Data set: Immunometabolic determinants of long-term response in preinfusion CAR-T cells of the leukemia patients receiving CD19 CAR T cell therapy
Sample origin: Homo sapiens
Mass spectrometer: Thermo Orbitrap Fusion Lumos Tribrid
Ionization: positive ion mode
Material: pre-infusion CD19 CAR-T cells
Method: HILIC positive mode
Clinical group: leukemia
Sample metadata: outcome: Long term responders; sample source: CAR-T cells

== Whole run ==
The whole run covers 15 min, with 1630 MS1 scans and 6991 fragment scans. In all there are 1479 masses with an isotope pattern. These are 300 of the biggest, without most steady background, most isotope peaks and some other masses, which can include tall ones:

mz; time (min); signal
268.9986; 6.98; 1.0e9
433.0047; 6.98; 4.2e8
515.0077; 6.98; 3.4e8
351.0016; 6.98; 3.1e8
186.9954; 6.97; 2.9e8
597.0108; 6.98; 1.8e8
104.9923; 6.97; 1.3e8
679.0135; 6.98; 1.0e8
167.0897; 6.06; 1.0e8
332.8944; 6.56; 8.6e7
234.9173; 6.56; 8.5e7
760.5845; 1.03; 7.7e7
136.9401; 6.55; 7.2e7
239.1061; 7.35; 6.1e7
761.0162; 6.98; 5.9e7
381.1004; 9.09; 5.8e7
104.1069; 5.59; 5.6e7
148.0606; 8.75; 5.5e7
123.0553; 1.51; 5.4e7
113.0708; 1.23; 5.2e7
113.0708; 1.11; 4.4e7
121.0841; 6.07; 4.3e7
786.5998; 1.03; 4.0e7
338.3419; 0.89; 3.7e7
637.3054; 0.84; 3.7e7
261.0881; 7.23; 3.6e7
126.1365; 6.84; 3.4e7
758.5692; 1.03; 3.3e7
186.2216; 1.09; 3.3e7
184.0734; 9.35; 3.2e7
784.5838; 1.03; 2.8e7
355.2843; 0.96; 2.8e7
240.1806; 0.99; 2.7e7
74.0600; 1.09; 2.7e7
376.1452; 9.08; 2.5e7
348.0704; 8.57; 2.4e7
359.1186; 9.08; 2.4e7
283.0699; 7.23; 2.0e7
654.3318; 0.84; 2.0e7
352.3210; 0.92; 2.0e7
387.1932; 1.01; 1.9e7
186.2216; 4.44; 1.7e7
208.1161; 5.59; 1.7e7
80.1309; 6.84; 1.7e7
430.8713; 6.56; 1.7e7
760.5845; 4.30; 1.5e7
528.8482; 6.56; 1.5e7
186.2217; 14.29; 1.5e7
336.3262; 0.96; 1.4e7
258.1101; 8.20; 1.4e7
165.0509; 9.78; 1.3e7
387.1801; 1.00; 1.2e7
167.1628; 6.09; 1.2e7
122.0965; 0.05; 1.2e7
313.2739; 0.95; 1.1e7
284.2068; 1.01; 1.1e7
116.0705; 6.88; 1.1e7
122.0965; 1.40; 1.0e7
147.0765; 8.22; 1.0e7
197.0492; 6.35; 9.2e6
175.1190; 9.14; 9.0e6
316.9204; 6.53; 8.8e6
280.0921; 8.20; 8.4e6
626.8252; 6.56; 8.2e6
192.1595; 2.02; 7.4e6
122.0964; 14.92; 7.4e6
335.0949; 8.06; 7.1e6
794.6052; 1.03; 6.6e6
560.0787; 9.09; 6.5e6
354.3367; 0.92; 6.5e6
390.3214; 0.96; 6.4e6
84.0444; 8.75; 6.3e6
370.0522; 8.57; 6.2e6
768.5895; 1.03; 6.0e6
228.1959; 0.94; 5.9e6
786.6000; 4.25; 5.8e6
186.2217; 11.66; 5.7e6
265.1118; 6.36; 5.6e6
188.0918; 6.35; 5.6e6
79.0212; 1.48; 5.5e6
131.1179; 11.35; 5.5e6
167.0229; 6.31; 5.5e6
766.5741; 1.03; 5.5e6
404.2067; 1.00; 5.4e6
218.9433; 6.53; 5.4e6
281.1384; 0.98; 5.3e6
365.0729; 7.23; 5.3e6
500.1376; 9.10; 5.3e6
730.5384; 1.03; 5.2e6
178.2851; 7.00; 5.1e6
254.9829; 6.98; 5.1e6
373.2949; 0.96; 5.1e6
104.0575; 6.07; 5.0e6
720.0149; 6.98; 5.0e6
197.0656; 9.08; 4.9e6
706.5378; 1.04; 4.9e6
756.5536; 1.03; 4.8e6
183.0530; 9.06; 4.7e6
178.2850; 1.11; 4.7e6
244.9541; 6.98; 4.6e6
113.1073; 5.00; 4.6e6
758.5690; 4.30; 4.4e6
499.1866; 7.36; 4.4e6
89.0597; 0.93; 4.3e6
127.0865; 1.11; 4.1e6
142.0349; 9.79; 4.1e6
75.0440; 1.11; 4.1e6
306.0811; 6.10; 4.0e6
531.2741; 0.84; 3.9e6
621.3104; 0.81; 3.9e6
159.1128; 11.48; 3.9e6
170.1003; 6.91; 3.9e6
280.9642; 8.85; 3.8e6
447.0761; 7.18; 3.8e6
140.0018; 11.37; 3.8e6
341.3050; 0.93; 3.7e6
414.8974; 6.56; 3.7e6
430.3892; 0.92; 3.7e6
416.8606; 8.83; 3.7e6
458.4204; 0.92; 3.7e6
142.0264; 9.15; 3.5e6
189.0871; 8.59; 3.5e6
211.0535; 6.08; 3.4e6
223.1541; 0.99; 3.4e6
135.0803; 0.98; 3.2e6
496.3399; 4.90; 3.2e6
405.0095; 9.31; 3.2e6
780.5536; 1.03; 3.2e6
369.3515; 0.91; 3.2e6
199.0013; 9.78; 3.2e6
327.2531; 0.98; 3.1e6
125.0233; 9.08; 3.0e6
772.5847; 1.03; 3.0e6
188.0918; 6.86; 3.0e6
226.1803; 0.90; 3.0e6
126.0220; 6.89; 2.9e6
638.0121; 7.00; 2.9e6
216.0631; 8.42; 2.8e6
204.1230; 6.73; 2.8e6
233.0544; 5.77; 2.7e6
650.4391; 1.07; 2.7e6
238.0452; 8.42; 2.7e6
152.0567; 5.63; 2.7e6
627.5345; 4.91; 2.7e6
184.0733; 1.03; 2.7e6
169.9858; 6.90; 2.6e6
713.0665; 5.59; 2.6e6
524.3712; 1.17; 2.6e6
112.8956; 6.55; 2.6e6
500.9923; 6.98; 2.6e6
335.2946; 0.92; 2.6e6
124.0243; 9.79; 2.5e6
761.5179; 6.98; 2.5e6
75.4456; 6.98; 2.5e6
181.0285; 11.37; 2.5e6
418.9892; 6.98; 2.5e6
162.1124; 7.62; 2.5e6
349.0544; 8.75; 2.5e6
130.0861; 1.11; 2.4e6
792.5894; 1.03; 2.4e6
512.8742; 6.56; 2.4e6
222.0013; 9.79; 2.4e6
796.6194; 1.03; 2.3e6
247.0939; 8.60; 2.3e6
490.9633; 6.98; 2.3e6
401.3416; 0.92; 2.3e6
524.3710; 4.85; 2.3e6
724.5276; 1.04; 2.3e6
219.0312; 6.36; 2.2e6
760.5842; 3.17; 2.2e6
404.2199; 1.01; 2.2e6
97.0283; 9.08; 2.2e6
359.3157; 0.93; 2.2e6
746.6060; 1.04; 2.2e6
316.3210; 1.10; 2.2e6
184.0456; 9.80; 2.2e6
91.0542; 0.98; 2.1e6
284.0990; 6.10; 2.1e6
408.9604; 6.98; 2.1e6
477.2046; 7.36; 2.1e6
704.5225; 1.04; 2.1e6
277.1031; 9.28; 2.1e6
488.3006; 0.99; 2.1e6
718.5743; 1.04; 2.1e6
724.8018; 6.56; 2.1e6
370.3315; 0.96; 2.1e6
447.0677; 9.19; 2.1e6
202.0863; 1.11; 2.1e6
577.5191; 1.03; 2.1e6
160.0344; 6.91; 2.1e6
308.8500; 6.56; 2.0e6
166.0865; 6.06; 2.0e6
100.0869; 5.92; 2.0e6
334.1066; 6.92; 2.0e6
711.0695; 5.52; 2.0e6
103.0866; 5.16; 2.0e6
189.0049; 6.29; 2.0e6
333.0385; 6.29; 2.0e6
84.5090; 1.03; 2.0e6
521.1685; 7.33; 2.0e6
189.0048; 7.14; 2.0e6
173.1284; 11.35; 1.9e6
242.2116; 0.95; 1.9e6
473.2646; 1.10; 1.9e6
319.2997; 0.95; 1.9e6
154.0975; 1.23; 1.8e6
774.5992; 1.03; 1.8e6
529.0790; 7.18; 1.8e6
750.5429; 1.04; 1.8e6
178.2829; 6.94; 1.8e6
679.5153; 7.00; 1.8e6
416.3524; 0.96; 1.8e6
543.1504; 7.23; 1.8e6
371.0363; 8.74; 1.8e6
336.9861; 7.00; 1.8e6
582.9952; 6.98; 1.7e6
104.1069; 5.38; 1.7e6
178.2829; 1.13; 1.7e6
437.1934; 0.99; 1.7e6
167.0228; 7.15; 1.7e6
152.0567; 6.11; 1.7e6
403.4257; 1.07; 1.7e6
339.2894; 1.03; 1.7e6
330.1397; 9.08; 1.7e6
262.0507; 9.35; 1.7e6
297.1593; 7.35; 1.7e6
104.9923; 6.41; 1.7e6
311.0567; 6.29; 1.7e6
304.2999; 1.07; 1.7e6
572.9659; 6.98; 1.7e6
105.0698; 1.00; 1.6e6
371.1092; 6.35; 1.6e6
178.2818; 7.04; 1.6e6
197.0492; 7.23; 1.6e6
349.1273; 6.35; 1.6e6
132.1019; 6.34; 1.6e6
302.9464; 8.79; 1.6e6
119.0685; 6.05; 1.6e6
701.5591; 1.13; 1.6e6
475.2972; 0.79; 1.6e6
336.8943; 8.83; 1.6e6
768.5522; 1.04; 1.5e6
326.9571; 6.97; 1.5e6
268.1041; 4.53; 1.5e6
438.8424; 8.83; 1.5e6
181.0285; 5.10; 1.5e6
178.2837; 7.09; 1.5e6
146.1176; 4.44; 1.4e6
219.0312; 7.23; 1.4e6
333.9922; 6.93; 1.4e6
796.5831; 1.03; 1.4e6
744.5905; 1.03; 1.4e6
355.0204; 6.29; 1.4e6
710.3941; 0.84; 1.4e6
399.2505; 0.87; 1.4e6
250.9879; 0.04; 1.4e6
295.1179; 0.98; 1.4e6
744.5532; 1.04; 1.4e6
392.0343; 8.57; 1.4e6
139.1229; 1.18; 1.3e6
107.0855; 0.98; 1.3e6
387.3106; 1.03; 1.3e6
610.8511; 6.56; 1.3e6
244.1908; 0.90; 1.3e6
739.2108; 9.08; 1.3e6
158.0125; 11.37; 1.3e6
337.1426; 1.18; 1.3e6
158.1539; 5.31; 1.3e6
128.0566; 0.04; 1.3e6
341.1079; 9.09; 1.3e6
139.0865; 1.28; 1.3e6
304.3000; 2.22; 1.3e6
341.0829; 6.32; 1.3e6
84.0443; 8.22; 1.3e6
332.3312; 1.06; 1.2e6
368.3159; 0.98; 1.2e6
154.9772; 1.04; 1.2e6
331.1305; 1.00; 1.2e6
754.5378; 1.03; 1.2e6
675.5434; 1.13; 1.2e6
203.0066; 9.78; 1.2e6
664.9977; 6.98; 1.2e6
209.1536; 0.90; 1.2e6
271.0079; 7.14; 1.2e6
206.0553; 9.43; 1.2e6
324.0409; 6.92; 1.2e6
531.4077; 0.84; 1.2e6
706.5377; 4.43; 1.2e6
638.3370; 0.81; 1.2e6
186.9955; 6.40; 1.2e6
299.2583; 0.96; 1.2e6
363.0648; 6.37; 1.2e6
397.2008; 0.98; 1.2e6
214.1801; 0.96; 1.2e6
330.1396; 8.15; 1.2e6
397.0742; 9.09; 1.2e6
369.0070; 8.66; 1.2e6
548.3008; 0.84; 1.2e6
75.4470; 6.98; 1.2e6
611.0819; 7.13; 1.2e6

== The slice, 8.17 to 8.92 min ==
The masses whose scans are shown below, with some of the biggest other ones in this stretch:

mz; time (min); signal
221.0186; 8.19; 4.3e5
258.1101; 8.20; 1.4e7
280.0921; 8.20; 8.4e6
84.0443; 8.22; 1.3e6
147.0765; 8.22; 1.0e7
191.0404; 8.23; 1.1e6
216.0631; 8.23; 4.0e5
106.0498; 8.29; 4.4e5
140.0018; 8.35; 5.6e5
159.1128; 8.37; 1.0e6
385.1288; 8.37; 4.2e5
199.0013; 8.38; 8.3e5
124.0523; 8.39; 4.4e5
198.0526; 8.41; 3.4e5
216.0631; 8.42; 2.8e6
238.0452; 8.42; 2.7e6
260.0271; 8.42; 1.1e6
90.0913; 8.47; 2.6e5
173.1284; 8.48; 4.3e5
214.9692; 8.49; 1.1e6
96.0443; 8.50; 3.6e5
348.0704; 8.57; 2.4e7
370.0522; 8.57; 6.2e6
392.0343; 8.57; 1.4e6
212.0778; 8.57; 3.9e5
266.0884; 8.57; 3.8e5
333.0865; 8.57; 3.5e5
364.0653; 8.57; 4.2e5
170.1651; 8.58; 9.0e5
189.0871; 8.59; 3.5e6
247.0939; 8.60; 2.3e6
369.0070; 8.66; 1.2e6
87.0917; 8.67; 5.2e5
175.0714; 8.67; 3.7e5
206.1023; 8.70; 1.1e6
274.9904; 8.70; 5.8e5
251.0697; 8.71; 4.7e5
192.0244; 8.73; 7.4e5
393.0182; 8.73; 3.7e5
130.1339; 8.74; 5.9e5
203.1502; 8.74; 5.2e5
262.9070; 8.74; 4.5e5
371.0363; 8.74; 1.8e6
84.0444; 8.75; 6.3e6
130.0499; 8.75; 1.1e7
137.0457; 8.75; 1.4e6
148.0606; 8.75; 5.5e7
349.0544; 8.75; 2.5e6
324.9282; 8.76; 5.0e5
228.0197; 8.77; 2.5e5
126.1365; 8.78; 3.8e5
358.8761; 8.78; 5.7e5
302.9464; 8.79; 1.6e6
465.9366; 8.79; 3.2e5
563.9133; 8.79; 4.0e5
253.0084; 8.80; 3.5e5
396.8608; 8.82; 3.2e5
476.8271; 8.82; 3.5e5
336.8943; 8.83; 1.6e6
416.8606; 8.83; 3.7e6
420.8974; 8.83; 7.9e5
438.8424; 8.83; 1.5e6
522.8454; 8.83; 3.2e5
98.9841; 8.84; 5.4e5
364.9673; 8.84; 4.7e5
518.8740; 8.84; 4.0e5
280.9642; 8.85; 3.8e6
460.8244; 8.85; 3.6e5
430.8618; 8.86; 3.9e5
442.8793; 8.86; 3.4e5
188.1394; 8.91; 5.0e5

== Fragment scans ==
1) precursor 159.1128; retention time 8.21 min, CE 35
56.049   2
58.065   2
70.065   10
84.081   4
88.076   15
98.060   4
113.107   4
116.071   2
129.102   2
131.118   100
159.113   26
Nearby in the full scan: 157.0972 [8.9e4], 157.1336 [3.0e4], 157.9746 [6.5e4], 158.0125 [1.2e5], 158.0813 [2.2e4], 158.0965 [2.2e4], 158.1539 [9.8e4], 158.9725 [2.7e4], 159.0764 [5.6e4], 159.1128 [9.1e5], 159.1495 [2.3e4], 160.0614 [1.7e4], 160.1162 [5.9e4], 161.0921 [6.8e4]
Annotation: Likely 4-(2-hydroxyethyl)piperazine-1-carbaldehyde, O=CN1CCN(CCO)CC1 (C7H14N2O2, [M+H]+). Estimated probability 0.74. Class: Diazinanes.
Possible structures for C7H14N2O2 [M+H]+ (probability): 4-(2-hydroxyethyl)piperazine-1-carbaldehyde, O=CN1CCN(CCO)CC1: 0.74 | 1-(2-hydroxyethyl)-3-methylpiperazin-2-one, CC1NCCN(CCO)C1=O: 0.03 | other: 0.23
Fragment ions: 70.065: C4H8N+ loss of C3H7NO2 | 88.076: C4H10NO+ loss of C3H5NO | 98.060: C5H8NO+ loss of C2H7NO | 131.118: C6H15N2O+ loss of CO | 159.113: C7H15N2O2+ (precursor)

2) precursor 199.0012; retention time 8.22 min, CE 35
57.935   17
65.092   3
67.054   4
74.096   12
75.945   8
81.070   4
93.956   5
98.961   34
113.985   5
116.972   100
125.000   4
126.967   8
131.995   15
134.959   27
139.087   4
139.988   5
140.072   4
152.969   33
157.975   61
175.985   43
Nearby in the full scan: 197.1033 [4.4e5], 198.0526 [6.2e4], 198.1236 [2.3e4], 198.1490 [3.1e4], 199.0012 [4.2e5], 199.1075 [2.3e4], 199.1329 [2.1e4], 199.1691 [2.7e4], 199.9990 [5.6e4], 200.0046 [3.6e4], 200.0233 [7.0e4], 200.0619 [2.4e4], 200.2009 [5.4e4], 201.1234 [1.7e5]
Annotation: Reads as inorganic or metal-containing ion. Estimated probability 0.80.

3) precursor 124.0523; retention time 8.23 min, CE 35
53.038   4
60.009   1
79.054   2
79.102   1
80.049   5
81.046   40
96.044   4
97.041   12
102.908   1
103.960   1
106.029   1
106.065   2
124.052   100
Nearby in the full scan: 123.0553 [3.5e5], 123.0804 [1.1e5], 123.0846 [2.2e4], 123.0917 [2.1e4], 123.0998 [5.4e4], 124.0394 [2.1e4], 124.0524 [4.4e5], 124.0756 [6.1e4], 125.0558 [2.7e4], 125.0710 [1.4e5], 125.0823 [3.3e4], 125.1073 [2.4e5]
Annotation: Mass differences fit HCN to 97.041, HNCO to 81.046. Fragments with one fitting formula: 79.054 C6H7+, 53.038 C4H5+.

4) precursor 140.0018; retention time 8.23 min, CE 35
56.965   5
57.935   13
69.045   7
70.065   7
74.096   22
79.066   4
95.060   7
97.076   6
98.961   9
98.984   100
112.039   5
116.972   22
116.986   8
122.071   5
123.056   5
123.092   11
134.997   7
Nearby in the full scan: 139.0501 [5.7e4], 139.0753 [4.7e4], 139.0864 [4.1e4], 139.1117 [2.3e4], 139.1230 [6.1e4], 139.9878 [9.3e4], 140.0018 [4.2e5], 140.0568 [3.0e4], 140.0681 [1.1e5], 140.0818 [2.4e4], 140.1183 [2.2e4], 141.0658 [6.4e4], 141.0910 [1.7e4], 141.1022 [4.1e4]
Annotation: Reads as inorganic or metal-containing ion. Estimated probability 0.80.

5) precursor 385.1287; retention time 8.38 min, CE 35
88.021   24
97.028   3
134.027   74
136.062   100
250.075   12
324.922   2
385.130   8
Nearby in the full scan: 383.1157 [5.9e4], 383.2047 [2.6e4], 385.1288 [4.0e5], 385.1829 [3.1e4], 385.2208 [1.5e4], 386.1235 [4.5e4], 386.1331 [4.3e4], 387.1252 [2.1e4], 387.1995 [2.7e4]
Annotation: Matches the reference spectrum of S-adenosylhomocysteine. Formula C14H20N6O5S, ion [M+H]+, structure Nc1ncnc2c1ncn2C1OC(CSCCC(N)C(=O)O)C(O)C1O. Class: Nucleosides, nucleotides, and analogues > 5-deoxyribonucleosides.
Fragment ions: 88.021: C3H6NS+ | 97.028: C5H5O2+ | 134.027: C4H8NO2S+ | 136.062: C5H6N5+ protonated adenine | 385.130: C14H21N6O5S+ (precursor)

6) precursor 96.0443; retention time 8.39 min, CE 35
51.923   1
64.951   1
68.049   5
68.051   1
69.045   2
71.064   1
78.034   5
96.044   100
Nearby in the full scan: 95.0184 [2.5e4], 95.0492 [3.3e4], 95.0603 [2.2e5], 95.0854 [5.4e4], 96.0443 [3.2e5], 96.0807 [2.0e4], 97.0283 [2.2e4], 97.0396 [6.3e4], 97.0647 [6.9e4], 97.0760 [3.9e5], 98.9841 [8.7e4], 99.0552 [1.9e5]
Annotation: Ion C5H6NO+, likely [M+H]+ of C5H5NO; structure open. This scan alone may not settle the call. Estimated probability 0.90.
Possible structures for C5H5NO [M+H]+ (probability): 3-hydroxypyridine, Oc1cccnc1: 0.14 | 2-Pyridone, O=c1cccc[nH]1: 0.06 | 4-Pyridinol, O=c1cc[nH]cc1: 0.04 | other: 0.76
Fragment ions: 68.049: C4H6N+ loss of CO | 78.034: C5H4N+ loss of H2O | 96.044: C5H6NO+ (precursor)

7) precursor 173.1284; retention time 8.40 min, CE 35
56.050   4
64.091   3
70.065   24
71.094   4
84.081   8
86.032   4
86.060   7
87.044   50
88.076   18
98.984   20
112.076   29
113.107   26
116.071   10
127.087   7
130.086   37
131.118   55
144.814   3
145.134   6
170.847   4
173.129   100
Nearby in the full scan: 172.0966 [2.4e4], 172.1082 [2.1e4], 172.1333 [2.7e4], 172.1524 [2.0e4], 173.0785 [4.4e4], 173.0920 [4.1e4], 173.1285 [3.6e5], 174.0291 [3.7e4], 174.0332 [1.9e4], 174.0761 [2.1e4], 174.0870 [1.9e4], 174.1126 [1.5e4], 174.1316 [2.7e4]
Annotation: [M+H]+ of C8H16N2O2; a weak lead is 1-[4-(2-hydroxyethyl)piperazin-1-yl]ethanone, CC(=O)N1CCN(CCO)CC1 or something close to it. Estimated probability 0.51.
Possible structures for C8H16N2O2 [M+H]+ (probability): 1-[4-(2-hydroxyethyl)piperazin-1-yl]ethanone, CC(=O)N1CCN(CCO)CC1: 0.40 | 2-piperazin-1-ylethyl acetate, CC(=O)OCCN1CCNCC1: 0.11 | other: 0.49
Fragment ions: 56.050: C3H6N+ | 70.065: C4H8N+ | 84.081: C5H10N+ loss of C3H7NO2 | 86.060: C4H8NO+ loss of C4H9NO | 87.044: C4H7O2+ loss of C4H10N2 | 88.076: C4H10NO+ loss of C4H7NO | 112.076: C6H10NO+ loss of C2H7NO | 113.107: C6H13N2+ loss of C2H4O2 | 116.071: C5H10NO2+ loss of C3H7N | 127.087: C6H11N2O+ loss of C2H6O | 130.086: C6H12NO2+ loss of C2H5N | 131.118: C6H15N2O+ loss of C2H2O | 145.134: C7H17N2O+ loss of CO | 173.129: C8H17N2O2+ (precursor)

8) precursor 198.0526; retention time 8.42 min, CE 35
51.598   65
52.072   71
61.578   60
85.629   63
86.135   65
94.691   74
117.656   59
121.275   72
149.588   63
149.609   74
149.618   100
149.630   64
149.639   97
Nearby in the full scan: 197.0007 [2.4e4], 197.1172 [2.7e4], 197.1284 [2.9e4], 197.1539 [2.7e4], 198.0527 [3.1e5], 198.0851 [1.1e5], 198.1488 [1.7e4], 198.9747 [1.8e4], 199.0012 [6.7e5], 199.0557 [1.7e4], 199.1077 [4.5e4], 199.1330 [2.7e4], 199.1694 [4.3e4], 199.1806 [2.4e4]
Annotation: The ion is C5H13NO5P+. This ion alone may not settle the call. Some main peaks are unassigned, so the spectrum may be mixed.

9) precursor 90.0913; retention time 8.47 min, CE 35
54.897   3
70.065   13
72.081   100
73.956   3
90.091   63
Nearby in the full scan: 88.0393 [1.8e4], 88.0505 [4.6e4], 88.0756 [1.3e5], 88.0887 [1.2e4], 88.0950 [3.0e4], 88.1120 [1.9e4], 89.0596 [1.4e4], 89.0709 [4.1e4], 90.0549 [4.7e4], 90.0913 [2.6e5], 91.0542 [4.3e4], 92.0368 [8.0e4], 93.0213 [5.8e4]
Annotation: Ion C4H12NO+, likely [M+H]+ of C4H11NO; structure open. Estimated probability 0.88. Class: Organonitrogen compounds.
Possible structures for C4H11NO [M+H]+ (probability): Dimethylethanolamine, CN(C)CCO: 0.41 | 2-(ethylamino)ethanol, CCNCCO: 0.07 | propan-2-yloxymethanamine, CC(C)OCN: 0.03 | other: 0.49
Fragment ions: 72.081: C4H10N+ loss of H2O | 90.091: C4H12NO+ (precursor)

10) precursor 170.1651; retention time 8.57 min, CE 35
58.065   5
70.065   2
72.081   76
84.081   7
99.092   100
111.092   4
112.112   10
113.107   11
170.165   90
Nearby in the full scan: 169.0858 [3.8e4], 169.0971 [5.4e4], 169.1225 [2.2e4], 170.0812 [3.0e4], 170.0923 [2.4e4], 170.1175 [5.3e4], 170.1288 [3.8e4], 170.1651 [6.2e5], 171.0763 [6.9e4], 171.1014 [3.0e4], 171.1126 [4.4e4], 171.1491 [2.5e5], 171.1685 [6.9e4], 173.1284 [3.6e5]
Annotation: Ion C9H20N3+, likely [M+H]+ of C9H19N3; structure open. Estimated probability 0.87.
Fragment ions: 58.065: C3H8N+ | 72.081: C4H10N+ loss of C5H10N2 | 84.081: C5H10N+ loss of C4H10N2 | 99.092: C5H11N2+ loss of C4H9N | 112.112: C7H14N+ loss of C2H6N2 | 113.107: C6H13N2+ loss of C3H7N | 170.165: C9H20N3+ (precursor)

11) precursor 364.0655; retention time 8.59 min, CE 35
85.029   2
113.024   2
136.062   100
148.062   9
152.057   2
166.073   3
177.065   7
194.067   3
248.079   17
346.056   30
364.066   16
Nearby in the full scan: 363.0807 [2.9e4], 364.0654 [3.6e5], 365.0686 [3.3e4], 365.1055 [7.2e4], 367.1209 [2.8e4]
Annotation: Ion C10H15N5O8P+, likely [M+H]+ of C10H14N5O8P; structure open. Estimated probability 0.94.
Possible structures for C10H14N5O8P [M+H]+ (probability): Fosdenopterin, Nc1nc2c(c(=O)[nH]1)NC1C(N2)OC2COP(=O)(O)OC2C1(O)O: 0.07 | Nc1ncnc2c1ncn2C1(O)OC(COP(=O)(O)O)C(O)C1O (in silico): 0.03 | other: 0.90
Fragment ions: 136.062: C5H6N5+ | 148.062: C6H6N5+ | 346.056: C10H13N5O7P+ loss of H2O | 364.066: C10H15N5O8P+ (precursor)

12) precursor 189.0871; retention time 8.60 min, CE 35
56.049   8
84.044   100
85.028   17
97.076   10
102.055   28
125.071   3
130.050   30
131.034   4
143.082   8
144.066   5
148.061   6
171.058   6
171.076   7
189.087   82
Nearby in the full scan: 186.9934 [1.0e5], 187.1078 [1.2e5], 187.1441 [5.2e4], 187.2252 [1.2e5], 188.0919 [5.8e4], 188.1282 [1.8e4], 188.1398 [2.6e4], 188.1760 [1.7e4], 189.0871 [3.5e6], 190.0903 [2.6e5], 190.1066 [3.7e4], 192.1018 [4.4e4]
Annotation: Ion C7H13N2O4+, likely [M+H]+ of C7H12N2O4; structure open. Estimated probability 0.97. Class: Carboxylic acids and derivatives.
Possible structures for C7H12N2O4 [M+H]+ (probability): 2-(1-aminoethylideneamino)pentanedioic acid, CC(N)=NC(CCC(=O)O)C(=O)O: 0.39 | 2-(ethyldiazenyl)pentanedioic acid, CCN=NC(CCC(=O)O)C(=O)O: 0.06 | 2-(methyliminomethylamino)pentanedioic acid, CN=CNC(CCC(=O)O)C(=O)O: 0.05 | other: 0.50
Fragment ions: 56.049: C3H6N+ | 84.044: C4H6NO+ | 85.028: C4H5O2+ | 97.076: C5H9N2+ loss of C2H4O4 | 102.055: C4H8NO2+ loss of C3H5NO2 | 130.050: C5H8NO3+ loss of C2H5NO | 131.034: C5H7O4+ loss of C2H6N2 | 143.082: C6H11N2O2+ loss of CH2O2 | 144.066: C6H10NO3+ loss of CH3NO | 148.061: C5H10NO4+ loss of C2H3N | 171.076: C7H11N2O3+ loss of H2O | 189.087: C7H13N2O4+ (precursor)

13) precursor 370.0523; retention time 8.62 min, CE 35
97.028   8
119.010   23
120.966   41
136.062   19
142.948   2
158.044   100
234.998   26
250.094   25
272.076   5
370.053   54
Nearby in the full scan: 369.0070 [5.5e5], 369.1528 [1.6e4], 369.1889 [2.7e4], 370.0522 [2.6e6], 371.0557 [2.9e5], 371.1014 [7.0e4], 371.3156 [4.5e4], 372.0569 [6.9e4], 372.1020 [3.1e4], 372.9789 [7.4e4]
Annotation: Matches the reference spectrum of adenosine 5'-monophosphate. Formula C10H14N5O7P, ion [M+Na]+, structure Nc1ncnc2c1ncn2C1OC(COP(=O)(O)O)C(O)C1O. Belongs to Nucleosides, nucleotides, and analogues > Purine nucleotides.
Fragment ions: 97.028: C5H5O2+ | 119.010: C5H4NaO2+ | 136.062: C5H6N5+ protonated adenine | 158.044: C5H5N5Na+ | 370.053: C10H14N5NaO7P+ (precursor)

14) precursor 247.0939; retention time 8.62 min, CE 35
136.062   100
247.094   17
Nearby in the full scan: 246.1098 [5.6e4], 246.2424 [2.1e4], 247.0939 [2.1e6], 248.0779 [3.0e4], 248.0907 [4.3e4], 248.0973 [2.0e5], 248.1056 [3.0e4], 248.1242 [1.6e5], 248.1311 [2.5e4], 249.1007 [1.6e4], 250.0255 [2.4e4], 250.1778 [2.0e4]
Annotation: The ion is C10H11N6O2+. Estimated probability 0.95.
Possible structures for C10H10N6O2 [M+H]+ (probability): Nc1ncnc2c1ncn2C1CCC(=O)NC1=O (in silico): 0.09 | O=C1CCC(C(=O)Nc2ncnc3nc[nH]c23)N1 (in silico): 0.06 | other: 0.85
Fragment ions: 136.062: C5H6N5+ | 247.094: C10H11N6O2+ (precursor)

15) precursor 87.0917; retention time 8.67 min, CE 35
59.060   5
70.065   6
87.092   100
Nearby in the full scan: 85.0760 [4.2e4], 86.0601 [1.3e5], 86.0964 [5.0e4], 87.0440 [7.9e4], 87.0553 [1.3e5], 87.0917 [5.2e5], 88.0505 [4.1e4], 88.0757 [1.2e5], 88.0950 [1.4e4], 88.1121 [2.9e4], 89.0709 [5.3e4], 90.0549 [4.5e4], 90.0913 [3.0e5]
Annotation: Likely Piperazine, C1CNCCN1 (C4H10N2, [M+H]+). Estimated probability 0.79.
Possible structures for C4H10N2 [M+H]+ (probability): Piperazine, C1CNCCN1: 0.79 | other: 0.21
Fragment ions: 59.060: C2H7N2+ loss of C2H4 | 70.065: C4H8N+ loss of NH3 | 87.092: C4H11N2+ (precursor)

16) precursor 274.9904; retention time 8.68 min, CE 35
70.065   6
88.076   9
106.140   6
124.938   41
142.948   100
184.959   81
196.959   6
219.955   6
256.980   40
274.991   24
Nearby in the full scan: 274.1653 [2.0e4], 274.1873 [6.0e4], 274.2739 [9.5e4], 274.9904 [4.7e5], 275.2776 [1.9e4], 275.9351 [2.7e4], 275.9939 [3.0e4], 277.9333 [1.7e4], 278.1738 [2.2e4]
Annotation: Reads as inorganic or metal-containing ion. Estimated probability 0.80.

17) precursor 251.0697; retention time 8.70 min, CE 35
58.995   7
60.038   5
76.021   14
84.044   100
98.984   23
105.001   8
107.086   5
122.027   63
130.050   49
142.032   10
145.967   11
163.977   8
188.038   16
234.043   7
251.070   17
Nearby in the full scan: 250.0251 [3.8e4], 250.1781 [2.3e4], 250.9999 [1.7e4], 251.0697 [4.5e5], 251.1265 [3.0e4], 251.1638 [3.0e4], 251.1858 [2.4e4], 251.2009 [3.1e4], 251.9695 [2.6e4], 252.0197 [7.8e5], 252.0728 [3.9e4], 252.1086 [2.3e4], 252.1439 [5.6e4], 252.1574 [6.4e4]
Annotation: gamma-Glutamylcysteine, C8H14N2O5S, [M+H]+, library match (level 2). SMILES C(S)C(N=C(O)CCC(N)C(=O)O)C(=O)O. Class: Organic acids and derivatives > Carboxylic acids and derivatives.
Fragment ions: 76.021: C2H6NS+ | 84.044: C4H6NO+ | 105.001: C3H5O2S+ | 122.027: C3H8NO2S+ | 130.050: C5H8NO3+ | 142.032: C6H8NOS+ | 188.038: C7H10NO3S+ loss of CH5NO2 | 234.043: C8H12NO5S+ loss of NH3 | 251.070: C8H15N2O5S+ (precursor)

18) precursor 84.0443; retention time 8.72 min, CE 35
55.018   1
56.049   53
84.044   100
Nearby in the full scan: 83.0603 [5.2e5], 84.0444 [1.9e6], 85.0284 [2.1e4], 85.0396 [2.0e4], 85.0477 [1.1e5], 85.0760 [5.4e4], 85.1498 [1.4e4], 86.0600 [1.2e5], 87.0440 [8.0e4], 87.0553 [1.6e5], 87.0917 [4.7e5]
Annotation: The ion is C4H6NO+. May be an in-source fragment. Estimated probability 0.98.
Fragment ions: 56.049: C3H6N+ loss of CO | 84.044: C4H6NO+ (precursor)

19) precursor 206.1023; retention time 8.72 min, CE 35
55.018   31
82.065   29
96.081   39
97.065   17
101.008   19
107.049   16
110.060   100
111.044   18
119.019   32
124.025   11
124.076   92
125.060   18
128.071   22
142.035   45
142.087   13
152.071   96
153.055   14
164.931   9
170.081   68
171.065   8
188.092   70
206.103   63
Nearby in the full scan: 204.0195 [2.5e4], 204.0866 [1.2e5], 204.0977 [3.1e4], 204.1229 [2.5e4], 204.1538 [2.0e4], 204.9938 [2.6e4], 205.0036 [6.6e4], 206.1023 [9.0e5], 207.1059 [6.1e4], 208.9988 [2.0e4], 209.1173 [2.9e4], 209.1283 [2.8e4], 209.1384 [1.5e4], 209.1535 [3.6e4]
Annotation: Ion C8H16NO5+, likely [M+H]+ of C8H15NO5; structure open. Estimated probability 0.99.
Possible structures for C8H15NO5 [M+H]+ (probability): NC(CCC(=O)O)C(O)CCC(=O)O (in silico): 0.06 | 3-amino-4-hydroxyoctanedioic acid, NC(CC(=O)O)C(O)CCCC(=O)O: 0.03 | NC(CCCC(=O)O)C(O)CC(=O)O (in silico): 0.03 | other: 0.88
Fragment ions: 55.018: C3H3O+ | 82.065: C5H8N+ | 96.081: C6H10N+ | 97.065: C6H9O+ | 107.049: C7H7O+ | 110.060: C6H8NO+ | 111.044: C6H7O2+ | 124.025: C2H6NO5+ loss of C6H10 | 124.076: C7H10NO+ | 125.060: C7H9O2+ | 128.071: C6H10NO2+ loss of C2H6O3 | 142.087: C7H12NO2+ loss of CH2O2 + H2O | 152.071: C8H10NO2+ loss of 3 H2O | 153.055: C8H9O3+ loss of 2 H2O + NH3 | 170.081: C8H12NO3+ loss of 2 H2O | 171.065: C8H11O4+ loss of H2O + NH3 | 188.092: C8H14NO4+ loss of H2O | 206.103: C8H16NO5+ (precursor)

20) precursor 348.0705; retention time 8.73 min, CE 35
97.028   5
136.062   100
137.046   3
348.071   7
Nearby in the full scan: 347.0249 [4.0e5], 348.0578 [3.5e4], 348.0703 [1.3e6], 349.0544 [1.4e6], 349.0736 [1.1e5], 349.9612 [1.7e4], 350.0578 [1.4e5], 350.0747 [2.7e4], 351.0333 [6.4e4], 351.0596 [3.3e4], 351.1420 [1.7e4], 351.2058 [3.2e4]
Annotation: Comes out with scan 13, and together they fit one molecule, C10H14N5O7P, as [M+Na]+ there and [M+H]+ here. Likely adenosine 5'-monophosphate, Nc1ncnc2c1ncn2C1OC(COP(=O)(O)O)C(O)C1O or a close isomer (C10H14N5O7P, [M+H]+). Estimated probability 0.85. Class: Purine nucleotides.
Possible structures for C10H14N5O7P [M+H]+ (probability): adenosine 5'-monophosphate, Nc1ncnc2c1ncn2C1OC(COP(=O)(O)O)C(O)C1O: 0.40 | 3'-AMP, Nc1ncnc2c1ncn2C1OC(CO)C(OP(=O)(O)O)C1O: 0.03 | other: 0.57
Fragment ions: 97.028: C5H5O2+ | 136.062: C5H6N5+ | 348.071: C10H15N5O7P+ (precursor)

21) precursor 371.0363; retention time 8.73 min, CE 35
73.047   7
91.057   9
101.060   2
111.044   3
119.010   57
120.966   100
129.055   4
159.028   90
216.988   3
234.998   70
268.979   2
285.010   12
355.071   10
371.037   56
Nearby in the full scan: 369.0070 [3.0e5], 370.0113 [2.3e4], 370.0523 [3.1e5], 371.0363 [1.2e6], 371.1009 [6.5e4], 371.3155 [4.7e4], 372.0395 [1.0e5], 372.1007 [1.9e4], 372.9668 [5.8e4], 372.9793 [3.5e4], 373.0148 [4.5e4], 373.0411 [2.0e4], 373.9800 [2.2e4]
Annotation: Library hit: Inosine-5'-monophosphate; C10H13N4O8P; [M+Na]+; O=c1[nH]cnc2c1ncn2C1OC(COP(=O)(O)O)C(O)C1O. Belongs to Purine nucleotides.
Fragment ions: 119.010: C5H4NaO2+ | 159.028: C5H4N4NaO+ | 216.988: C5H7NaO6P+ | 371.037: C10H13N4NaO8P+ (precursor)

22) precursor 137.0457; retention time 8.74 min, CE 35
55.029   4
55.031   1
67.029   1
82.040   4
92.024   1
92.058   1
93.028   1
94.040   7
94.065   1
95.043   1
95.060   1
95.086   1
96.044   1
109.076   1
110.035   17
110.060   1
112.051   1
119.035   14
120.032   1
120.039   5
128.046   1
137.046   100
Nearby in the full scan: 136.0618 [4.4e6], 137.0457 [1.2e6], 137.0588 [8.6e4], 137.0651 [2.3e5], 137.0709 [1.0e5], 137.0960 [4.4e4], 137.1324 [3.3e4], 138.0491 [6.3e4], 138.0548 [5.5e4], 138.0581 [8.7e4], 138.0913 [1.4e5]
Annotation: Ion C5H5N4O+, likely [M+H]+ of C5H4N4O; structure open. Estimated probability 0.94. Class: Imidazopyrimidines.
Possible structures for C5H4N4O [M+H]+ (probability): Hypoxanthine, Oc1ncnc2nc[nH]c12: 0.32 | Allopurinol, Oc1ncnc2n[nH]cc12: 0.07 | other: 0.61
Fragment ions: 55.029: C2H3N2+ loss of C3H2N2O | 67.029: C3H3N2+ loss of C2H2N2O | 82.040: C3H4N3+ loss of C2HNO | 92.024: C4H2N3+ loss of CH3NO | 94.040: C4H4N3+ loss of HNCO | 110.035: C4H4N3O+ loss of HCN | 119.035: C5H3N4+ loss of H2O | 137.046: C5H5N4O+ (precursor)

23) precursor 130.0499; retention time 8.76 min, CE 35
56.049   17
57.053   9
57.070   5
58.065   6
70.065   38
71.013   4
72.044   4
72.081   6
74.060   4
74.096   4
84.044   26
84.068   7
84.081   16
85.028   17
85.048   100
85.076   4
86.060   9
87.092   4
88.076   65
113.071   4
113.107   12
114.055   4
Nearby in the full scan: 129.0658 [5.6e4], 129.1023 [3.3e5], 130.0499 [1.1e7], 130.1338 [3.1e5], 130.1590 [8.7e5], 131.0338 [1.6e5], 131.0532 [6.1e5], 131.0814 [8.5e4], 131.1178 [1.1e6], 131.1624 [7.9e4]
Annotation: The ion is C5H8NO3+. May be an in-source fragment. Some main peaks are unassigned, so the spectrum may be mixed.

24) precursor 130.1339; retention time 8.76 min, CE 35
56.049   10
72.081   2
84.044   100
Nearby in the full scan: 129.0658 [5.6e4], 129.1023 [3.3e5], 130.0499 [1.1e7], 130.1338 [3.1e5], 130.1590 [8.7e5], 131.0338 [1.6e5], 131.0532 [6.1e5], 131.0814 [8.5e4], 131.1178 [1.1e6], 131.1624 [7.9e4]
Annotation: Tentative composition C6H16N3+. Some main peaks are unassigned, so the spectrum may be mixed. The spectrum may be mixed.

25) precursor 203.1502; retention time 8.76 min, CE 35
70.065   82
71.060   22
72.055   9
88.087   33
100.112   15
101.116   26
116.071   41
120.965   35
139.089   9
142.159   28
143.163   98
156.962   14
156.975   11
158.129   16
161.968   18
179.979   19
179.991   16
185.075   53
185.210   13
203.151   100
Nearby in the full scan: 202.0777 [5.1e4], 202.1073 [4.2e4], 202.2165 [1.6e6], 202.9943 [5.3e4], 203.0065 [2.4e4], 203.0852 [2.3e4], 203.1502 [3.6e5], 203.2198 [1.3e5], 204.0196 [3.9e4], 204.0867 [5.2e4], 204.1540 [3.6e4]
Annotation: Ion C8H19N4O2+, likely [M+H]+ of C8H18N4O2; structure open.

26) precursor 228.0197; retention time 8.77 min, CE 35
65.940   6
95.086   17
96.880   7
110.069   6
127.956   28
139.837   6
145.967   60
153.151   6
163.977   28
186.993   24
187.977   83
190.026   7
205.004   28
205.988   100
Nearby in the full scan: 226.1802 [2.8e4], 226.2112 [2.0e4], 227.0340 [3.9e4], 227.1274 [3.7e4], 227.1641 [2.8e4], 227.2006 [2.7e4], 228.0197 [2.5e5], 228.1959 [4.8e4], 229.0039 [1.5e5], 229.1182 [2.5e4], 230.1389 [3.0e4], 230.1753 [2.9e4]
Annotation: Reads as inorganic or metal-containing ion. Estimated probability 0.80.

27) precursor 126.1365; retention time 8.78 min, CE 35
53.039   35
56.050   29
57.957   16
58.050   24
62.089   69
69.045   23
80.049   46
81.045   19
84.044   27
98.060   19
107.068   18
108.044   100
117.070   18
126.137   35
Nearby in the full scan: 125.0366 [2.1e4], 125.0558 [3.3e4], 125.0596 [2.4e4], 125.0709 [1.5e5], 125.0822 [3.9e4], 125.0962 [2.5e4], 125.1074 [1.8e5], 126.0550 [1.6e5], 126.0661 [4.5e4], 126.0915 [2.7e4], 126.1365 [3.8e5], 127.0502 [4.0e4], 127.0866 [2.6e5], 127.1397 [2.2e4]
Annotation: Unknown.

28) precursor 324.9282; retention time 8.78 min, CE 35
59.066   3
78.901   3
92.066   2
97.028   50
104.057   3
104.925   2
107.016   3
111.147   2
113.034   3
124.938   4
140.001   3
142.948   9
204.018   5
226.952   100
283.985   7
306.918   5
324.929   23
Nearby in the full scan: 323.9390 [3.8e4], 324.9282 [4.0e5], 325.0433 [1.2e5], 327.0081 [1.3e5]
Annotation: Reads as inorganic or metal-containing ion. Estimated probability 0.80.

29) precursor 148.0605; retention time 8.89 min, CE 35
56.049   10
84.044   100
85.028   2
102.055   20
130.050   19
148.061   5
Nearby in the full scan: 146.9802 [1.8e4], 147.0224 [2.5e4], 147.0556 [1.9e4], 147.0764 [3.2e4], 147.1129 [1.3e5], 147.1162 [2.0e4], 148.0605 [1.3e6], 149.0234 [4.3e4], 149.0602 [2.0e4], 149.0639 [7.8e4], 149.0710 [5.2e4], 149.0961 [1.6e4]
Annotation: [M+H]+, C5H9NO4, NC(CCC(=O)O)C(=O)O, glutamic acid [level 2]. Class: Organic acids and derivatives > Carboxylic acids and derivatives.
Fragment ions: 56.049: C3H6N+ loss of C2H4O4 | 84.044: C4H6NO+ loss of CH2O2 + H2O | 85.028: C4H5O2+ loss of CH5NO2 | 102.055: C4H8NO2+ loss of CH2O2 | 130.050: C5H8NO3+ loss of H2O | 148.061: C5H10NO4+ (precursor)

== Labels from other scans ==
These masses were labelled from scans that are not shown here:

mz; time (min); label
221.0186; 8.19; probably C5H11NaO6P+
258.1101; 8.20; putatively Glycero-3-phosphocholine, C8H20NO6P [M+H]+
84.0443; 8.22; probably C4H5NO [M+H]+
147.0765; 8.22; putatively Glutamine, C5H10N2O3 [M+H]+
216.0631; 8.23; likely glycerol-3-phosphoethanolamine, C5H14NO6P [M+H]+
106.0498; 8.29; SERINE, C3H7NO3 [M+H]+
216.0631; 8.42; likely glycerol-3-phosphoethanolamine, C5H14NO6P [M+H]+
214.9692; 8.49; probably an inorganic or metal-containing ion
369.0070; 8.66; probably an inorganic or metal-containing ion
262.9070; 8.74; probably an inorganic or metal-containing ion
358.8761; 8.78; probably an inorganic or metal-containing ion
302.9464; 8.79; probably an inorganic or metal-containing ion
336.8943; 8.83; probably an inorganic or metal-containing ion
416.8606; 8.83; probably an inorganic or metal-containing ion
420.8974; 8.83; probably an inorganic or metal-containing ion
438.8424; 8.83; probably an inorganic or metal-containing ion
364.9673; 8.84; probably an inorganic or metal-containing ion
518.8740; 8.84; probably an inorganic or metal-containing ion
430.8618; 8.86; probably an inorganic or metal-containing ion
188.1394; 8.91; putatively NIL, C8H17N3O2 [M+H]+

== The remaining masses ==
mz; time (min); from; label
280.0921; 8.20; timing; probably [M+Na]+ of the molecule that gives 258.1101 (putatively Glycero-3-phosphocholine)
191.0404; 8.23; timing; probably [M+2Na-H]+ of the molecule that gives 147.0765 (putatively Glutamine)
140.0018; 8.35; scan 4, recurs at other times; probably an inorganic or metal-containing ion (perhaps background, or a peak's tail)
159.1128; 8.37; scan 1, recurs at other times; likely 4-(2-hydroxyethyl)piperazine-1-carbaldehyde, C7H14N2O2 [M+H]+, usually a lab contaminant (perhaps background, or a peak's tail)
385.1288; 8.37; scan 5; putatively S-adenosylhomocysteine, C14H20N6O5S [M+H]+
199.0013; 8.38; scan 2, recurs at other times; probably an inorganic or metal-containing ion (perhaps background, or a peak's tail)
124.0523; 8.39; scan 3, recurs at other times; unknown (perhaps background, or a peak's tail)
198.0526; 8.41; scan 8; probably C5H13NO5P+ (the spectrum may be mixed)
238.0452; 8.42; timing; probably [M+Na]+ of the molecule that gives 216.0631 (likely glycerol-3-phosphoethanolamine)
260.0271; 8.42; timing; probably [M+2Na-H]+ of the molecule that gives 216.0631 (likely glycerol-3-phosphoethanolamine)
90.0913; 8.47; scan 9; probably C4H11NO [M+H]+
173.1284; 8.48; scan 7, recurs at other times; tentatively 1-[4-(2-hydroxyethyl)piperazin-1-yl]ethanone or an isomer, C8H16N2O2 [M+H]+ (perhaps background, or a peak's tail)
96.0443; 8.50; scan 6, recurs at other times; probably C5H5NO [M+H]+ (perhaps background, or a peak's tail)
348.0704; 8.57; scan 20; likely adenosine 5'-monophosphate or an isomer, C10H14N5O7P [M+H]+
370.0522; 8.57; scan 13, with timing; probably [M+Na]+ of the molecule that gives 348.0704 (likely adenosine 5'-monophosphate or an isomer)
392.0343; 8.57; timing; probably [M+2Na-H]+ of the molecule that gives 348.0704 (likely adenosine 5'-monophosphate or an isomer)
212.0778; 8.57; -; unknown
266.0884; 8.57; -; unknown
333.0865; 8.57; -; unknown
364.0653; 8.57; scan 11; probably C10H14N5O8P [M+H]+
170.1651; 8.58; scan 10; probably C9H19N3 [M+H]+
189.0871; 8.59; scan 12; probably C7H12N2O4 [M+H]+
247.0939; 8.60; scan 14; C10H11N6O2+
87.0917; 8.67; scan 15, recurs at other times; likely Piperazine, C4H10N2 [M+H]+ (perhaps background, or a peak's tail)
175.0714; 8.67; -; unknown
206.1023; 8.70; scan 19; probably C8H15NO5 [M+H]+
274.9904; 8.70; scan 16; probably an inorganic or metal-containing ion
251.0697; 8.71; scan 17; putatively gamma-Glutamylcysteine, C8H14N2O5S [M+H]+
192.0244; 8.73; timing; probably [M+2Na-H]+ of the molecule that gives 148.0606 (putatively glutamic acid)
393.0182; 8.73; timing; probably [M+2Na-H]+ of the molecule that gives 371.0363 (putatively Inosine-5'-monophosphate)
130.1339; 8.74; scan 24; tentatively C6H16N3+ (the spectrum may be mixed)
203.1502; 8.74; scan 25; probably C8H18N4O2 [M+H]+
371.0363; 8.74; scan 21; putatively Inosine-5'-monophosphate, C10H13N4O8P [M+Na]+
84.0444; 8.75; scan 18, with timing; C4H6NO+, probably an in-source fragment of the molecule that gives 148.0606 (putatively glutamic acid)
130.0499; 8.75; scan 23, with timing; probably [M+H-H2O]+ of the molecule that gives 148.0606 (putatively glutamic acid)
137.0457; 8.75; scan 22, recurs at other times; probably C5H4N4O [M+H]+ (perhaps background, or a peak's tail)
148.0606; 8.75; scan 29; putatively glutamic acid, C5H9NO4 [M+H]+
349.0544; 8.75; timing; probably [M+H]+ of the molecule that gives 371.0363 (putatively Inosine-5'-monophosphate)
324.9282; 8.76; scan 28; probably an inorganic or metal-containing ion
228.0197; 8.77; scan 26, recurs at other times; probably an inorganic or metal-containing ion (perhaps background, or a peak's tail)
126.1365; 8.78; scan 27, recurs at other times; unknown (perhaps background, or a peak's tail)
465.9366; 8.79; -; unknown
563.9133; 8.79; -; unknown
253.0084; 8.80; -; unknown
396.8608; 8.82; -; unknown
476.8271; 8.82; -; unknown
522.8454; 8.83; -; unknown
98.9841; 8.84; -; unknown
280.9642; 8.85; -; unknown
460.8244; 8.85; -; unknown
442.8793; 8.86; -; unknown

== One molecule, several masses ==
- At 8.20 min, 2 masses probably come from one molecule, putatively Glycero-3-phosphocholine (C8H20NO6P): 258.1101 [M+H]+ and 280.0921 [M+Na]+.
- At 8.22 min, 2 masses probably come from one molecule, putatively Glutamine (C5H10N2O3): 147.0765 [M+H]+ and 191.0404 [M+2Na-H]+.
- At 8.42 min, 3 masses probably come from one molecule, likely glycerol-3-phosphoethanolamine (C5H14NO6P): 216.0631 [M+H]+, 238.0452 [M+Na]+ and 260.0271 [M+2Na-H]+.
- At 8.57 min, 3 masses probably come from one molecule, likely adenosine 5'-monophosphate or an isomer (C10H14N5O7P): 348.0704 [M+H]+, 370.0522 [M+Na]+ and 392.0343 [M+2Na-H]+.
- At 8.74 min, 3 masses probably come from one molecule, putatively Inosine-5'-monophosphate (C10H13N4O8P): 371.0363 [M+Na]+, 349.0544 [M+H]+ and 393.0182 [M+2Na-H]+.
- At 8.75 min, 4 masses probably come from one molecule, putatively glutamic acid (C5H9NO4): 148.0606 [M+H]+, 130.0499 [M+H-H2O]+, 192.0244 [M+2Na-H]+ and 84.0444 fragment.